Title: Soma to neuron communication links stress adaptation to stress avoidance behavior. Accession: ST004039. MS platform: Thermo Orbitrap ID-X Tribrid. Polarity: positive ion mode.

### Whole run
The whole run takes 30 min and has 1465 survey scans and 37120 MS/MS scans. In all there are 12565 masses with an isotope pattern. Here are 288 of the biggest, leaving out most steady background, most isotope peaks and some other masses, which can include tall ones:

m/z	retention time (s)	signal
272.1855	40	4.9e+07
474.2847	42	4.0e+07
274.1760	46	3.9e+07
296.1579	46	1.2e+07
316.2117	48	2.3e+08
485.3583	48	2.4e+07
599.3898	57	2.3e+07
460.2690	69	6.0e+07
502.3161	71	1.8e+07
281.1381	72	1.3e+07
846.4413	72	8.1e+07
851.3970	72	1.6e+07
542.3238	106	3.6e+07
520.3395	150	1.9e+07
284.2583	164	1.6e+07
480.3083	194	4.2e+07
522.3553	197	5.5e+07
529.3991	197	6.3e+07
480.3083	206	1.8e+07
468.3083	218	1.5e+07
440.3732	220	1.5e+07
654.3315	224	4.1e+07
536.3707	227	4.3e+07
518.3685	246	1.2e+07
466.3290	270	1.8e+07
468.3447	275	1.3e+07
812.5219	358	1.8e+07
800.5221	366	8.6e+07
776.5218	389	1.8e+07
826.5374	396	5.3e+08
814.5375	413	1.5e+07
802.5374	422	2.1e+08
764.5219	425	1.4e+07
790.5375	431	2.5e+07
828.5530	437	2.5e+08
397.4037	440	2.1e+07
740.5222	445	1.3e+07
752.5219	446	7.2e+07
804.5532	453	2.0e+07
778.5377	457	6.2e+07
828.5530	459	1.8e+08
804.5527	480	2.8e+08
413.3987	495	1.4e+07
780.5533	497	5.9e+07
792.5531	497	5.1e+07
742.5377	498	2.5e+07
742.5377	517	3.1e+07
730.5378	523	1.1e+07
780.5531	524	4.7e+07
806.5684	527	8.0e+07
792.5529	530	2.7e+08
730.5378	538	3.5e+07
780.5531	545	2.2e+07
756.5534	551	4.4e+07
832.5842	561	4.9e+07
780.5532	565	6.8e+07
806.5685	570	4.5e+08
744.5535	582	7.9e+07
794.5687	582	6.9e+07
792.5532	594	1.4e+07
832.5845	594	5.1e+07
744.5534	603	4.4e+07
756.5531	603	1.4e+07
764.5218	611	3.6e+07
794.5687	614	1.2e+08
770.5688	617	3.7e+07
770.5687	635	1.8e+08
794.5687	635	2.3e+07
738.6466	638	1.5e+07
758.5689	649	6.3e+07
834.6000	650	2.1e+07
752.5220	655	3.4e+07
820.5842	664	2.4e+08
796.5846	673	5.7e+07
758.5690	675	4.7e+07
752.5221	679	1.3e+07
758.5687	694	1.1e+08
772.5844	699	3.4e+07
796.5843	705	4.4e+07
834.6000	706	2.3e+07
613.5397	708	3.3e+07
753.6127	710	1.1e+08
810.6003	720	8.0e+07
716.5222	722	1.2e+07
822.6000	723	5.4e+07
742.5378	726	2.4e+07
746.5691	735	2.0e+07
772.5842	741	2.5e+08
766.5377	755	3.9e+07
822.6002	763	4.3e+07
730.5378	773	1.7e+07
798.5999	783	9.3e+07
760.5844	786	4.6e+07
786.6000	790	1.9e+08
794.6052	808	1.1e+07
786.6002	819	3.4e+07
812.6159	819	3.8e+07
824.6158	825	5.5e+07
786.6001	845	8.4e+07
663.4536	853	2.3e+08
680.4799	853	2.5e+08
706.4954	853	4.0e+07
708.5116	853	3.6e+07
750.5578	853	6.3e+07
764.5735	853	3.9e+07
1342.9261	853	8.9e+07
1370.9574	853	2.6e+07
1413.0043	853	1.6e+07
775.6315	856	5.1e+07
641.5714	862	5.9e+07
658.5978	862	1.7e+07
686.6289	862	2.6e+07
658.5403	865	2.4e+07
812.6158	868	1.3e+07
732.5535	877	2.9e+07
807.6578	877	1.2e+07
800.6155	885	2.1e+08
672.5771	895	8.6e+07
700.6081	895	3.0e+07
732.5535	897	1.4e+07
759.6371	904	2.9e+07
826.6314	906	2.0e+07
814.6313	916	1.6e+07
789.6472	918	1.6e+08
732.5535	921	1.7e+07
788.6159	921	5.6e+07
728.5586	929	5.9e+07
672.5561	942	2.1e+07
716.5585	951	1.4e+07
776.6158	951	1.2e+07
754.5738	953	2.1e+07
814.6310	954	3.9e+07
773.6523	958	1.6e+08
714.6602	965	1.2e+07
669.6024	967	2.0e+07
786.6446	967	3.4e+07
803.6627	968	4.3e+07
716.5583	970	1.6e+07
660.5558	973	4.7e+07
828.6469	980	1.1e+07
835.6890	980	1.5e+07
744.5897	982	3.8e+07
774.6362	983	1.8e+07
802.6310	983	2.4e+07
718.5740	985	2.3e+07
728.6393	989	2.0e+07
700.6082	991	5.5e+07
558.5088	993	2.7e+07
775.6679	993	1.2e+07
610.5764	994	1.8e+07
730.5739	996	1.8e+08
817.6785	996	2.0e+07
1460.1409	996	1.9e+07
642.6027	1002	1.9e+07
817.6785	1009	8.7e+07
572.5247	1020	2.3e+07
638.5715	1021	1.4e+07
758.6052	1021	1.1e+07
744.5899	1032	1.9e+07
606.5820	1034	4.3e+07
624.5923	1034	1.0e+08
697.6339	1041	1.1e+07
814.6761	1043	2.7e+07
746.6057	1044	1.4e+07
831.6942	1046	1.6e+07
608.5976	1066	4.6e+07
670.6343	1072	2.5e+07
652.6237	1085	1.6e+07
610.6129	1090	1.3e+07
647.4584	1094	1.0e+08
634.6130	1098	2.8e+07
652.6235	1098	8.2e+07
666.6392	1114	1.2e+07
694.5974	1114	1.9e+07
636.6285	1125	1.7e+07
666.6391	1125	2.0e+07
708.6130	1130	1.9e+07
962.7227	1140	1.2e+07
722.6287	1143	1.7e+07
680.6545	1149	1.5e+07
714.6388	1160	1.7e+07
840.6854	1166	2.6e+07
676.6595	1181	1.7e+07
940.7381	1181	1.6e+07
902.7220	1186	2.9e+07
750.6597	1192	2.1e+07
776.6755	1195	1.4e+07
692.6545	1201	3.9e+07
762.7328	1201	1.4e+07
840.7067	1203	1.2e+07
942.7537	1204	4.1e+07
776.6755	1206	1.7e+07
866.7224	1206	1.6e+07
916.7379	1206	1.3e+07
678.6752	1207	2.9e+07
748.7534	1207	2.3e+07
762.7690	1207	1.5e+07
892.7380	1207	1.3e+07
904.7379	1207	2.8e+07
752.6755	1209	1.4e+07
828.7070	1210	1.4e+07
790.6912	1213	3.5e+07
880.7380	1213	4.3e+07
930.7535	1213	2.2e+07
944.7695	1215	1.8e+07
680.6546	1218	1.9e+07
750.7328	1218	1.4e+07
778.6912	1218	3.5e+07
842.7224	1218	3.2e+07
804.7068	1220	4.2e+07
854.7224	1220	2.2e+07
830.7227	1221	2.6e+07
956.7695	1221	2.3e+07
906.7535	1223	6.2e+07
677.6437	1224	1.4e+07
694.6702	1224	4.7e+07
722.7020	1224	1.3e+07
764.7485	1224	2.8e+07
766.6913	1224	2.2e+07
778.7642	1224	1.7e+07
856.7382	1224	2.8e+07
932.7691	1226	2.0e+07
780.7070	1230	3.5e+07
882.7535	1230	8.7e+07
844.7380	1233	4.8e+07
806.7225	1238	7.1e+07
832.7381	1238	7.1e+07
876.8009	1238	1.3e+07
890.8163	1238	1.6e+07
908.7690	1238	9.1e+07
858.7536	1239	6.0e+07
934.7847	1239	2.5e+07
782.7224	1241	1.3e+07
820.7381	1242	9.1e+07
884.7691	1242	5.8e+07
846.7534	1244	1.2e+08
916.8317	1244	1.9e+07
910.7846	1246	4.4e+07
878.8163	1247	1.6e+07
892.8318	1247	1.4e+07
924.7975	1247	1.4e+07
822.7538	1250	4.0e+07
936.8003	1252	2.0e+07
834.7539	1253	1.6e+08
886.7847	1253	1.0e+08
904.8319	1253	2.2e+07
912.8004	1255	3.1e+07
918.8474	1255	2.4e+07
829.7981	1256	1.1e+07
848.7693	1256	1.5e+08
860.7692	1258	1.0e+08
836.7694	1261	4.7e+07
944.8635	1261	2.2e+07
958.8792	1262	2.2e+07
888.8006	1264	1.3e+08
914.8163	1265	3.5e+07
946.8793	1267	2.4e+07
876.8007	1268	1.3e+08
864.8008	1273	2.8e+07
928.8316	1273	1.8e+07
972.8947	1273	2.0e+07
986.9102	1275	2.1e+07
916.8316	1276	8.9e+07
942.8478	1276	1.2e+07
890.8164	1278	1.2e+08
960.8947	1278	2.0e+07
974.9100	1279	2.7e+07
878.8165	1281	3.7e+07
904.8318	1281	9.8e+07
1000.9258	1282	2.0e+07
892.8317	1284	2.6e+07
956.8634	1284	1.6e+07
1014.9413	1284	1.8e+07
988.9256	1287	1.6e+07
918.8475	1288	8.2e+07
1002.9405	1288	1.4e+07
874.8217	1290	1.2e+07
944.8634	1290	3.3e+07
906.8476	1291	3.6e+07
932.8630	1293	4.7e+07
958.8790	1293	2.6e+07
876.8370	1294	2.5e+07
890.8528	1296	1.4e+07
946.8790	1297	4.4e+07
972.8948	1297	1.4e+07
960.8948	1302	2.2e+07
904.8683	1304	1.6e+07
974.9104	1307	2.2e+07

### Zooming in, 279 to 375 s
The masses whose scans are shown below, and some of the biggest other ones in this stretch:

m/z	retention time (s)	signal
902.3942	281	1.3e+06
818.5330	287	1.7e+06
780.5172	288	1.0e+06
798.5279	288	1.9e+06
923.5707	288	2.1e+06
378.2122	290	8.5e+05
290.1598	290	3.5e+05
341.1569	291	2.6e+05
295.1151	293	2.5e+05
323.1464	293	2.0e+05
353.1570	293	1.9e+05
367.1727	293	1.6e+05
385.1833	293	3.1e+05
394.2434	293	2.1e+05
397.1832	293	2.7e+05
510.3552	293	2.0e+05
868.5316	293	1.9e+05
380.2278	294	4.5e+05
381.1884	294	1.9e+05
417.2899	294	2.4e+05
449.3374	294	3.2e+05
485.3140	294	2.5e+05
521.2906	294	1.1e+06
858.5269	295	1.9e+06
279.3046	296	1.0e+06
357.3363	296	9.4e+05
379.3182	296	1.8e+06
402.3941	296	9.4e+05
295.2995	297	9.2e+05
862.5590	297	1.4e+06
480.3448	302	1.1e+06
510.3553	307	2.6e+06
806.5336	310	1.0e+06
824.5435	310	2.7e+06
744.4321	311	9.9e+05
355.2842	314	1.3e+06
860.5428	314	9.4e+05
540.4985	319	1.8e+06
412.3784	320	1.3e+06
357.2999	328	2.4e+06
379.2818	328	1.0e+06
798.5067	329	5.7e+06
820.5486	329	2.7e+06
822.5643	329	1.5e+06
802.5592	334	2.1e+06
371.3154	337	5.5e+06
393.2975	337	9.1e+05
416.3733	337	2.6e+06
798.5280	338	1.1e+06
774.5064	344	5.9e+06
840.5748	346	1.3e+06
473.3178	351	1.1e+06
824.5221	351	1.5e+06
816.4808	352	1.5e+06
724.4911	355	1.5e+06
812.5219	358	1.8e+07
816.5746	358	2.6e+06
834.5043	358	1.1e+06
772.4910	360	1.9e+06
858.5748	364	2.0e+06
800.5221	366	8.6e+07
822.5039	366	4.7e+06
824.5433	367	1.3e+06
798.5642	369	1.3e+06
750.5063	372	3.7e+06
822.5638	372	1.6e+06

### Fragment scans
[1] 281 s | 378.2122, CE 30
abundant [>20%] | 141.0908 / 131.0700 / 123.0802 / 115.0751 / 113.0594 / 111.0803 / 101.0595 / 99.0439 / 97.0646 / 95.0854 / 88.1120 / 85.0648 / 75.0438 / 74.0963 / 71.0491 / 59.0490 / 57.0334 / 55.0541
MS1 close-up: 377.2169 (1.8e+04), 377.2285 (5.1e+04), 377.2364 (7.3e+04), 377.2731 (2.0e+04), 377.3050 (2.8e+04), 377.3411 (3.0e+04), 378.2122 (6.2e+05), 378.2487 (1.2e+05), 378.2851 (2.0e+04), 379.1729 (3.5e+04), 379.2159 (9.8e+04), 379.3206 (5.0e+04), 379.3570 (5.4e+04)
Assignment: The ion is C17H32NO8+. Confidence 0.91.
Peak formulas, by exact mass: 55.0541 C4H7+; 57.0334 C3H5O+; 59.0490 C3H7O+; 71.0491 C4H7O+; 75.0438 C3H7O2+; 85.0648 C5H9O+; 95.0854 C7H11+; 97.0646 C6H9O+; 99.0439 C5H7O2+; 101.0595 C5H9O2+; 111.0803 C7H11O+; 113.0594 C6H9O2+; 115.0751 C6H11O2+; 123.0802 C8H11O+; 131.0700 C6H11O3+; 141.0908 C8H13O2+

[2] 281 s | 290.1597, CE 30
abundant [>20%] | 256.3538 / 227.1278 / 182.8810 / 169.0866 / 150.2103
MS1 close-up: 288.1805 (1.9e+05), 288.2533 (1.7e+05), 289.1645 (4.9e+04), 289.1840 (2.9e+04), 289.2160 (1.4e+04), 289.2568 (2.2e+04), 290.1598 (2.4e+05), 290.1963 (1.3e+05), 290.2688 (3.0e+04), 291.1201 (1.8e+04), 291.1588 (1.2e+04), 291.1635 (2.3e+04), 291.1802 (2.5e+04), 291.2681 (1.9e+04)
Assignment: The ion is C13H24NO6+. A better scan would help confirm this.

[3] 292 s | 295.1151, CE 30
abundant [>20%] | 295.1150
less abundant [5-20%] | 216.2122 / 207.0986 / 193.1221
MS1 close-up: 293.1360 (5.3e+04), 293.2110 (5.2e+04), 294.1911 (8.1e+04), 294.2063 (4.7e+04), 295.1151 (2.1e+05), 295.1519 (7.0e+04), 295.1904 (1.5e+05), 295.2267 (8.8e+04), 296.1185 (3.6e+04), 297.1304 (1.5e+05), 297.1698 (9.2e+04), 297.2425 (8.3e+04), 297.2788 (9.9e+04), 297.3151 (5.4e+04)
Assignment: Tentative composition C13H20NaO6+. Confidence 0.51. The spectrum may be mixed.
Ranked candidates for C13H20O6 [M+Na]+: tensyuic acid D, C=C(C(=O)O)C(CCCCCC(=O)OC)C(=O)OC 0.10; other 0.90
Peak formulas, by exact mass: 193.1221 C12H17O2+ (CH3NaO4 lost); 207.0986 C10H16NaO3+ (C3H4O3 lost); 295.1150 precursor

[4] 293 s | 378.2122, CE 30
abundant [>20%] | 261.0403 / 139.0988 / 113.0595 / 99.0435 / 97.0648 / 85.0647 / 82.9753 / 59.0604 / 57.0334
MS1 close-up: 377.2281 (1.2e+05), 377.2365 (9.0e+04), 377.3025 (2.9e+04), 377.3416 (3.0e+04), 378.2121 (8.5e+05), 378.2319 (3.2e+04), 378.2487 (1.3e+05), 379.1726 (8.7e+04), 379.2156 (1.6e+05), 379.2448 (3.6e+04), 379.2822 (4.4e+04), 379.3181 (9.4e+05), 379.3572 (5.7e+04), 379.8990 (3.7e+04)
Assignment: The ion is C17H32NO8+. A better scan would help confirm this. Confidence 0.96.
Peak formulas, by exact mass: 57.0334 C3H5O+; 85.0647 C5H9O+; 97.0648 C6H9O+; 99.0435 C5H7O2+; 113.0595 C6H9O2+

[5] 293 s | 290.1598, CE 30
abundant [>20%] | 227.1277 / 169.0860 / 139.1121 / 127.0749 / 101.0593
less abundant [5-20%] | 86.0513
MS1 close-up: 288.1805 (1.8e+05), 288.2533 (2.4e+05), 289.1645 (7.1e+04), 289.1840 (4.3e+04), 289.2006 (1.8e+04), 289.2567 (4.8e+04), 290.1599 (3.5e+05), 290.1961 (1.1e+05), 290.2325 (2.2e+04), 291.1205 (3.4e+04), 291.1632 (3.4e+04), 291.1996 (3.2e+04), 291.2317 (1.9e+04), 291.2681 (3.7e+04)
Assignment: The ion is C13H24NO6+. Confidence 0.95.
Peak formulas, by exact mass: 101.0593 C5H9O2+ (C8H15NO4 lost); 127.0749 C7H11O2+ (C6H13NO4 lost); 139.1121 C9H15O+ (C4H9NO5 lost); 169.0860 C9H13O3+ (C4H11NO3 lost); 227.1277 C12H19O4+ (CH5NO2 lost)

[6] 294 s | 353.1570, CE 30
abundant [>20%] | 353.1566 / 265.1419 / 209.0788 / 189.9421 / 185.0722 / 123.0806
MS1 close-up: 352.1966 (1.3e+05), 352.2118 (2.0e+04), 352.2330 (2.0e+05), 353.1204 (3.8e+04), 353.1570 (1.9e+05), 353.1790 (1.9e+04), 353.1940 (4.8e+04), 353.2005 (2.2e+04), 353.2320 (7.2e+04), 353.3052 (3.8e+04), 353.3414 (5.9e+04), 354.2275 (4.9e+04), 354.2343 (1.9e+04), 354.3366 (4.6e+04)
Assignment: Tentative composition C16H26NaO7+. Confidence 0.60. The spectrum may be mixed.
Peak formulas, by exact mass: 123.0806 C8H11O+; 209.0788 C9H14NaO4+ (C7H12O3 lost); 265.1419 C15H21O4+; 353.1566 precursor

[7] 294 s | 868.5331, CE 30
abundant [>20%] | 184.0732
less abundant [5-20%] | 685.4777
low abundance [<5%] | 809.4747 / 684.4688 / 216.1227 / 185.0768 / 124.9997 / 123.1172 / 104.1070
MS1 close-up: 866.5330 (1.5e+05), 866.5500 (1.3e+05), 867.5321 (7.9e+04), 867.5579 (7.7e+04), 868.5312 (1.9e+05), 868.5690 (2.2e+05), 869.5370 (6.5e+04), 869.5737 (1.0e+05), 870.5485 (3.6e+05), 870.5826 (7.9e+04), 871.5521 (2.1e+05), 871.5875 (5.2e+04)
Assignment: Tentative composition C46H79NO12P+. Confidence 0.69. The spectrum may be mixed.
Peak formulas, by exact mass: 184.0732 C5H15NO4P+; 685.4777 C38H70O8P+ (C8H9NO4 lost)

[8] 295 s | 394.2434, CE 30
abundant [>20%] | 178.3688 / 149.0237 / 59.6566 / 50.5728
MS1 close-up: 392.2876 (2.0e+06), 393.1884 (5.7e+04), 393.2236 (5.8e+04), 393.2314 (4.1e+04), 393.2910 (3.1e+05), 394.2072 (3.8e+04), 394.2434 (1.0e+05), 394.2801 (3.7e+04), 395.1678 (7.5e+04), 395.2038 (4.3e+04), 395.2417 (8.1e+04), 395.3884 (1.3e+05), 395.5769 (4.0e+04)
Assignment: Tentative composition C18H36NO8+. This ion alone may not settle the call. Some main peaks are unassigned, so the spectrum may be mixed.

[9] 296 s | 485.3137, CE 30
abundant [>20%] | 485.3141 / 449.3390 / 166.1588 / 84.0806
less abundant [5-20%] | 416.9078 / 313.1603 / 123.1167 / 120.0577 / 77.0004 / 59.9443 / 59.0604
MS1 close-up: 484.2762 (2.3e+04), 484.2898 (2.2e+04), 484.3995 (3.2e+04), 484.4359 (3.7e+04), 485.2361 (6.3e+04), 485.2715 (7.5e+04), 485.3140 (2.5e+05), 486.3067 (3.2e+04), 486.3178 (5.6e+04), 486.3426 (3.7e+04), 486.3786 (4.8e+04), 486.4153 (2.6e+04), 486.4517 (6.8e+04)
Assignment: Formula candidates: C26H46ClN2O4+ 0.38. Low-mass fragments fit 166.1588 C11H20N+, 123.1167 C9H15+, 84.0806 C5H10N+, 59.0604 C2H7N2+.

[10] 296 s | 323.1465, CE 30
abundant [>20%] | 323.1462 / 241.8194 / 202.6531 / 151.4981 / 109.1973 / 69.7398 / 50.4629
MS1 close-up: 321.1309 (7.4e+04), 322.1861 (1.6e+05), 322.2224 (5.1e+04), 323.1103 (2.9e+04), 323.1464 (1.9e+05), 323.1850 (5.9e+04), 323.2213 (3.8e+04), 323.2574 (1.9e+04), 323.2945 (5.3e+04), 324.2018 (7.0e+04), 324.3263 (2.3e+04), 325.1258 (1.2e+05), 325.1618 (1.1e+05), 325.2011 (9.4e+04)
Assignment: The ion is C15H24NaO6+. This ion alone may not settle the call. Some main peaks are unassigned, so the spectrum may be mixed. The spectrum may be mixed.

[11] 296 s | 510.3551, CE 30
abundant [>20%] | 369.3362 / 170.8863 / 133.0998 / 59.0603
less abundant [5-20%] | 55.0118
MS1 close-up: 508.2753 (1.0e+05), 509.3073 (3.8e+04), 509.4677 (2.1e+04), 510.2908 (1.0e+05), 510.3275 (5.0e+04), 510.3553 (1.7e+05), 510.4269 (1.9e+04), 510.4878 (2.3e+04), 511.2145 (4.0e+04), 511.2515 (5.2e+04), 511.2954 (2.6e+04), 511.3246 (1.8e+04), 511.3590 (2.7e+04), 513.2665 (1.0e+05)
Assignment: The ion is C25H53NO7P+. Confidence 0.95. Likely class: Glycerophospholipids.
Peak formulas, by exact mass: 369.3362 C23H45O3+ (C2H8NO4P lost)

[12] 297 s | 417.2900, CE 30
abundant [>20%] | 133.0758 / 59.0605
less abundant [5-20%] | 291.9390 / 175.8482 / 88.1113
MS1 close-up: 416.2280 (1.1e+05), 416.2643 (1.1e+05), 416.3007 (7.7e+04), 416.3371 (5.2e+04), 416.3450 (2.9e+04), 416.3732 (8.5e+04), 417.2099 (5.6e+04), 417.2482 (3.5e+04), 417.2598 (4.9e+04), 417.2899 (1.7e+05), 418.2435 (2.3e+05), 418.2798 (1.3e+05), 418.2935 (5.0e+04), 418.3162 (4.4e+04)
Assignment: Formula candidates: C28H37N2O+ 0.81. The first would be C28H36N2O as [M+H]+. Assuming C28H37N2O+: assigned ions: 133.0758 C8H9N2+, 88.1113 C5H14N+, 59.0605 C2H7N2+. The spectrum may be mixed.

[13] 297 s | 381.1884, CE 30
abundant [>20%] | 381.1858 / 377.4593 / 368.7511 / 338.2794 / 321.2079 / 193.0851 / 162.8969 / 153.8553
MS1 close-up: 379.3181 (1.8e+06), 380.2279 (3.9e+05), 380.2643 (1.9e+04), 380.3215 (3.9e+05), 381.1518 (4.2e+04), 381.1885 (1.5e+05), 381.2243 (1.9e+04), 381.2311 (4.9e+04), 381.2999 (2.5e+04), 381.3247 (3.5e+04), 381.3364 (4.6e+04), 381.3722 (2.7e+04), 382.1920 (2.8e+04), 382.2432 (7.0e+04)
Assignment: Tentative composition C18H30NaO7+. This ion alone may not settle the call. The spectrum may be mixed.

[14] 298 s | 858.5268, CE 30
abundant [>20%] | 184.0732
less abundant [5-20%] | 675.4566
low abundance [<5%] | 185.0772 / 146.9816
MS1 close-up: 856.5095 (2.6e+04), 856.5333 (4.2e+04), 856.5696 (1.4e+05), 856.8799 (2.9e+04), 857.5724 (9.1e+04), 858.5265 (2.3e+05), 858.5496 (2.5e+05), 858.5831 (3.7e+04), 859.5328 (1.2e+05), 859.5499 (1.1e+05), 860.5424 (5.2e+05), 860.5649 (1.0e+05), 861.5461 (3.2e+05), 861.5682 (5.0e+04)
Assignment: The ion is C46H78NNaO10P+. Confidence 0.90. Likely class: Glycerophospholipids. This ion alone may not settle the call.

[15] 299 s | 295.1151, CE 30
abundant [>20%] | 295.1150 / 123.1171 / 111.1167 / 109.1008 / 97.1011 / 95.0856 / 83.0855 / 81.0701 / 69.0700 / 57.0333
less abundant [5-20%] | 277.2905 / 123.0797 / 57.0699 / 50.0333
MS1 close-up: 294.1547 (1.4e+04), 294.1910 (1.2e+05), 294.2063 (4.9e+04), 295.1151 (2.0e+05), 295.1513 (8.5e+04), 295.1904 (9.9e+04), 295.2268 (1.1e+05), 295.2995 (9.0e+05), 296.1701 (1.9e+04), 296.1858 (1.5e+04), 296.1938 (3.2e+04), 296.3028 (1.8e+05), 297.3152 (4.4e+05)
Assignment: Ion C13H20NaO6+, likely [M+Na]+ of C13H20O6; structure open. This ion alone may not settle the call. Confidence 0.78. The spectrum may be mixed.
Peak formulas, by exact mass: 57.0333 C3H5O+; 57.0699 C4H9+; 69.0700 C5H9+; 81.0701 C6H9+; 83.0855 C6H11+; 95.0856 C7H11+; 97.1011 C7H13+ (C6H7NaO6 lost); 109.1008 C8H13+ (C5H7NaO6 lost); 111.1167 C8H15+ (C5H5NaO6 lost); 123.0797 C8H11O+ (C5H9NaO5 lost); 123.1171 C9H15+ (C4H5NaO6 lost); 295.1150 precursor

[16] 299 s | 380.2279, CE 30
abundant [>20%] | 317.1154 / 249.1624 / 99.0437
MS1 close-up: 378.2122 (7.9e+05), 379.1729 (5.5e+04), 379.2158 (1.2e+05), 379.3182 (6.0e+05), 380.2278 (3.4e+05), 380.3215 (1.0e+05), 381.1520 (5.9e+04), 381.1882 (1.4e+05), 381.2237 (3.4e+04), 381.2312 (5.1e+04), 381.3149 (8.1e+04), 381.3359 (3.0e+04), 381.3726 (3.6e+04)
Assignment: Tentative composition C17H34NO8+. This ion alone may not settle the call.

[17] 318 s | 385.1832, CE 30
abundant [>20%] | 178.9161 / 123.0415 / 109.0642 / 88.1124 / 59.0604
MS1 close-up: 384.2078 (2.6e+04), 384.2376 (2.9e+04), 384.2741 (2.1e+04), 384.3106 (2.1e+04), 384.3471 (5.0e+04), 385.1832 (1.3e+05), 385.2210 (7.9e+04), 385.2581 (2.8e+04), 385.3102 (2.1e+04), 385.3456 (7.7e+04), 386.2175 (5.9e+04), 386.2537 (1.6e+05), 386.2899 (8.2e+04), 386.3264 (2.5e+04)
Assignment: Tentative composition C17H30NaO8+. This ion alone may not settle the call. The spectrum may be mixed.

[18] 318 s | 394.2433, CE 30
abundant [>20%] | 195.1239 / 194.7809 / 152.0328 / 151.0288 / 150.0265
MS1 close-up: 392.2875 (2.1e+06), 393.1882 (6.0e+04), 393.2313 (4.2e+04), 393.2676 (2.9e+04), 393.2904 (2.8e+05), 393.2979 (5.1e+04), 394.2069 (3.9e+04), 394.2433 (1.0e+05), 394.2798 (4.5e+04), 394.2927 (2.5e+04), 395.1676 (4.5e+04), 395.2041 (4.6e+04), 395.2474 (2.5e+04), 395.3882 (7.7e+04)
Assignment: Tentative composition C18H36NO8+. This ion alone may not settle the call. Some main peaks are unassigned, so the spectrum may be mixed. The spectrum may be mixed.

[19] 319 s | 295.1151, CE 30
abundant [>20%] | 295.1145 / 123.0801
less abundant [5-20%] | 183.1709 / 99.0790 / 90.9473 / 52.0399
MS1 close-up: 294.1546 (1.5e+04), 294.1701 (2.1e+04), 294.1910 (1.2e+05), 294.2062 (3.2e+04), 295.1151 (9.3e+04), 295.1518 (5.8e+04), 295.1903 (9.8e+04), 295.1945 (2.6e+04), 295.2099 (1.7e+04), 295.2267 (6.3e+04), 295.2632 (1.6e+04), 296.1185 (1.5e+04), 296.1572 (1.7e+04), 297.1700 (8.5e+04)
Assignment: Tentative composition C13H20NaO6+. This ion alone may not settle the call. The spectrum may be mixed.

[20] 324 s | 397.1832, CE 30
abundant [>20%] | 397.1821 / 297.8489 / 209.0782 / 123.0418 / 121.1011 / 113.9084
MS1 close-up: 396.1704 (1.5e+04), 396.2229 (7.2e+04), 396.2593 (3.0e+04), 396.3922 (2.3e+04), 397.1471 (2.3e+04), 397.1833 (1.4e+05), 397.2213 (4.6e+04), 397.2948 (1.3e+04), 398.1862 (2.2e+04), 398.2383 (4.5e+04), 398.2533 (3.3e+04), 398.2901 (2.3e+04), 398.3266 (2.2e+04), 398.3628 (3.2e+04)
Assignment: The ion is C18H30NaO8+. Confidence 0.93.
Ranked candidates for C18H30O8 [M+Na]+: tetraethyl hexane-1,1,6,6-tetracarboxylate, CCOC(=O)C(CCCCC(C(=O)OCC)C(=O)OCC)C(=O)OCC 0.28; other 0.72
Peak formulas, by exact mass: 121.1011 C9H13+; 123.0418 C5H8NaO2+; 209.0782 C9H14NaO4+ (C9H16O4 lost); 397.1821 precursor

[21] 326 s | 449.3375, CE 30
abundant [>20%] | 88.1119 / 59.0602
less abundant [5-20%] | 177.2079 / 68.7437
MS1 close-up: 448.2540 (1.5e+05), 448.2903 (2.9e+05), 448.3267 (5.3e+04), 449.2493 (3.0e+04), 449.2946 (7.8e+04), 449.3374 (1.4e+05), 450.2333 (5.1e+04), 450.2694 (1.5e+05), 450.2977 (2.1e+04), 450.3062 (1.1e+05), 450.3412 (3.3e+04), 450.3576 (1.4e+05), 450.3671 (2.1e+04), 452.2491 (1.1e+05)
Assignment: Tentative composition C26H45N2O4+. A better scan would help confirm this. Confidence 0.86.
Peak formulas, by exact mass: 59.0602 C2H7N2+; 88.1119 C5H14N+

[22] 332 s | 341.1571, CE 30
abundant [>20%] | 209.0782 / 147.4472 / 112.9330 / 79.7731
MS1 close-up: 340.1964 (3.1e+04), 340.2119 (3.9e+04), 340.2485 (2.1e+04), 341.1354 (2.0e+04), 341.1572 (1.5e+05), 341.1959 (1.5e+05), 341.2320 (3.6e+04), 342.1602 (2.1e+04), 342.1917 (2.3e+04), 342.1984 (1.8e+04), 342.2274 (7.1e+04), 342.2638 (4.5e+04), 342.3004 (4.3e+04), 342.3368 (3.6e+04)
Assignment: Tentative composition C15H26NaO7+. This ion alone may not settle the call. Some main peaks are unassigned, so the spectrum may be mixed. The spectrum may be mixed.

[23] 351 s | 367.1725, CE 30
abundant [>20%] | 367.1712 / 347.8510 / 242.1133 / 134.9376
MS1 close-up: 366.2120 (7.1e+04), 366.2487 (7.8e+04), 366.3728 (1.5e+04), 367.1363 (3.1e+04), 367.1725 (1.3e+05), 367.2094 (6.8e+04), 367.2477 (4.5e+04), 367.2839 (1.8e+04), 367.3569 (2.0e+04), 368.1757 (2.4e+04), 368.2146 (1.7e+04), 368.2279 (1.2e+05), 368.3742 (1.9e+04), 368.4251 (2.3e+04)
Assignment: The ion is C17H28NaO7+. This ion alone may not settle the call. The spectrum may be mixed.

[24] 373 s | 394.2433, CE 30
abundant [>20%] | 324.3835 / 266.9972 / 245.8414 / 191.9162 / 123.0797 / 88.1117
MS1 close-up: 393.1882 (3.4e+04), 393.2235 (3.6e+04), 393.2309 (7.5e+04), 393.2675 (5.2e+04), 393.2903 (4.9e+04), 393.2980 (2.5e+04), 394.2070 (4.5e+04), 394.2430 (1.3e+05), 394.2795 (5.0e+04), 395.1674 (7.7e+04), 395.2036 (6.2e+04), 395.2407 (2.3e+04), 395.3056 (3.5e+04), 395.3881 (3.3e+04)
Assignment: Tentative composition C18H36NO8+. This ion alone may not settle the call. Some main peaks are unassigned, so the spectrum may be mixed.

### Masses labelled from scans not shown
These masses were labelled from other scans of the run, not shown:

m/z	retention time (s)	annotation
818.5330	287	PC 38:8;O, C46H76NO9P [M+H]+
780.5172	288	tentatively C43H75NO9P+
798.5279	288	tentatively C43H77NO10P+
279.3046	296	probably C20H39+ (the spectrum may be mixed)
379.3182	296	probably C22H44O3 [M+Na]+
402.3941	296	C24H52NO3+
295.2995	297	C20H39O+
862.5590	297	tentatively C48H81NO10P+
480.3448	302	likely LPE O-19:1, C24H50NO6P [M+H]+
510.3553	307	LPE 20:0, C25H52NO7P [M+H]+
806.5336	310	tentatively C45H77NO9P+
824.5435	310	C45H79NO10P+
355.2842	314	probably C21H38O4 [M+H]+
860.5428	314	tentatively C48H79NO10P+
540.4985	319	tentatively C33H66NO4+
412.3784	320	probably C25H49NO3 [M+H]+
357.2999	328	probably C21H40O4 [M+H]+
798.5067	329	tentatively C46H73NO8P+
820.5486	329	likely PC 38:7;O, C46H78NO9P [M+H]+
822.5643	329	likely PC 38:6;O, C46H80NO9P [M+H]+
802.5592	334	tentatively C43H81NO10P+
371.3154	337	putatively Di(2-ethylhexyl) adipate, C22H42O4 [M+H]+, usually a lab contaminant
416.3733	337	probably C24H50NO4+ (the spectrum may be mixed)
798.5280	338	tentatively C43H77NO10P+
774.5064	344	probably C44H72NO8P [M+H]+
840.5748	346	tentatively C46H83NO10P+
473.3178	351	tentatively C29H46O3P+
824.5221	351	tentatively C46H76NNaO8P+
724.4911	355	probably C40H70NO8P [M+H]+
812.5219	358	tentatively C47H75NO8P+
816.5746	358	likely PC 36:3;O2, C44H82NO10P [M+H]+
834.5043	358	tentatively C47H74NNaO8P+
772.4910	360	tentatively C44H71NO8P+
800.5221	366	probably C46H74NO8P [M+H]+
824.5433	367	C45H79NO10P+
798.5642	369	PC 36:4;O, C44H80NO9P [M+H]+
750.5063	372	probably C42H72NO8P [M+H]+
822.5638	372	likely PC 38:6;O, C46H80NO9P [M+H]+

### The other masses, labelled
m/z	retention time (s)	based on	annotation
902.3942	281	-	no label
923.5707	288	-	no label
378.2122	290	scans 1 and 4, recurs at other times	C17H32NO8+ (perhaps background, or a peak's tail)
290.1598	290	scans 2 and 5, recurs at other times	probably C13H24NO6+ (perhaps background, or a peak's tail)
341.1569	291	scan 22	tentatively C15H26NaO7+ (the spectrum may be mixed)
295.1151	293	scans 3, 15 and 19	probably C13H20O6 [M+Na]+ (the spectrum may be mixed)
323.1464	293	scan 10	probably C15H24NaO6+ (the spectrum may be mixed)
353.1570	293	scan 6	tentatively C16H26NaO7+ (the spectrum may be mixed)
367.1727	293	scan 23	probably C17H28NaO7+ (the spectrum may be mixed)
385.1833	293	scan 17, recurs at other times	tentatively C17H30NaO8+ (the spectrum may be mixed) (perhaps background, or a peak's tail)
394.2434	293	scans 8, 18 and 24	tentatively C18H36NO8+ (the spectrum may be mixed)
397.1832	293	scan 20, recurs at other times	C18H30NaO8+ (perhaps background, or a peak's tail)
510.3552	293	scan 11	C25H53NO7P+
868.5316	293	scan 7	tentatively C46H79NO12P+ (the spectrum may be mixed)
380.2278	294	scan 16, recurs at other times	tentatively C17H34NO8+ (perhaps background, or a peak's tail)
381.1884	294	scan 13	tentatively C18H30NaO7+ (the spectrum may be mixed)
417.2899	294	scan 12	no label
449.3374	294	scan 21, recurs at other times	tentatively C26H45N2O4+ (perhaps background, or a peak's tail)
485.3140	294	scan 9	no label
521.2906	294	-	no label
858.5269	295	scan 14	probably C46H78NNaO10P+
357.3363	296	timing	probably [M+H]+ of the molecule that gives 379.3182 (C22H44O3)
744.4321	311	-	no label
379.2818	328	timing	probably [M+Na]+ of the molecule that gives 357.2999 (C21H40O4)
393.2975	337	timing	probably [M+Na]+ of the molecule that gives 371.3154 (putatively Di(2-ethylhexyl) adipate), usually a lab contaminant
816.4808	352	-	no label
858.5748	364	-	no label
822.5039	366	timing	probably [M+Na]+ of the molecule that gives 800.5221 (C46H74NO8P)

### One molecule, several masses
- At 296 s, 2 masses probably come from one molecule, C22H44O3: 379.3182 [M+Na]+ and 357.3363 [M+H]+.
- At 328 s, 2 masses probably come from one molecule, C21H40O4: 357.2999 [M+H]+ and 379.2818 [M+Na]+.
- At 337 s, 2 masses probably come from one molecule, putatively Di(2-ethylhexyl) adipate (C22H42O4), usually a lab contaminant: 371.3154 [M+H]+ and 393.2975 [M+Na]+.
- At 366 s, 2 masses probably come from one molecule, C46H74NO8P: 800.5221 [M+H]+ and 822.5039 [M+Na]+.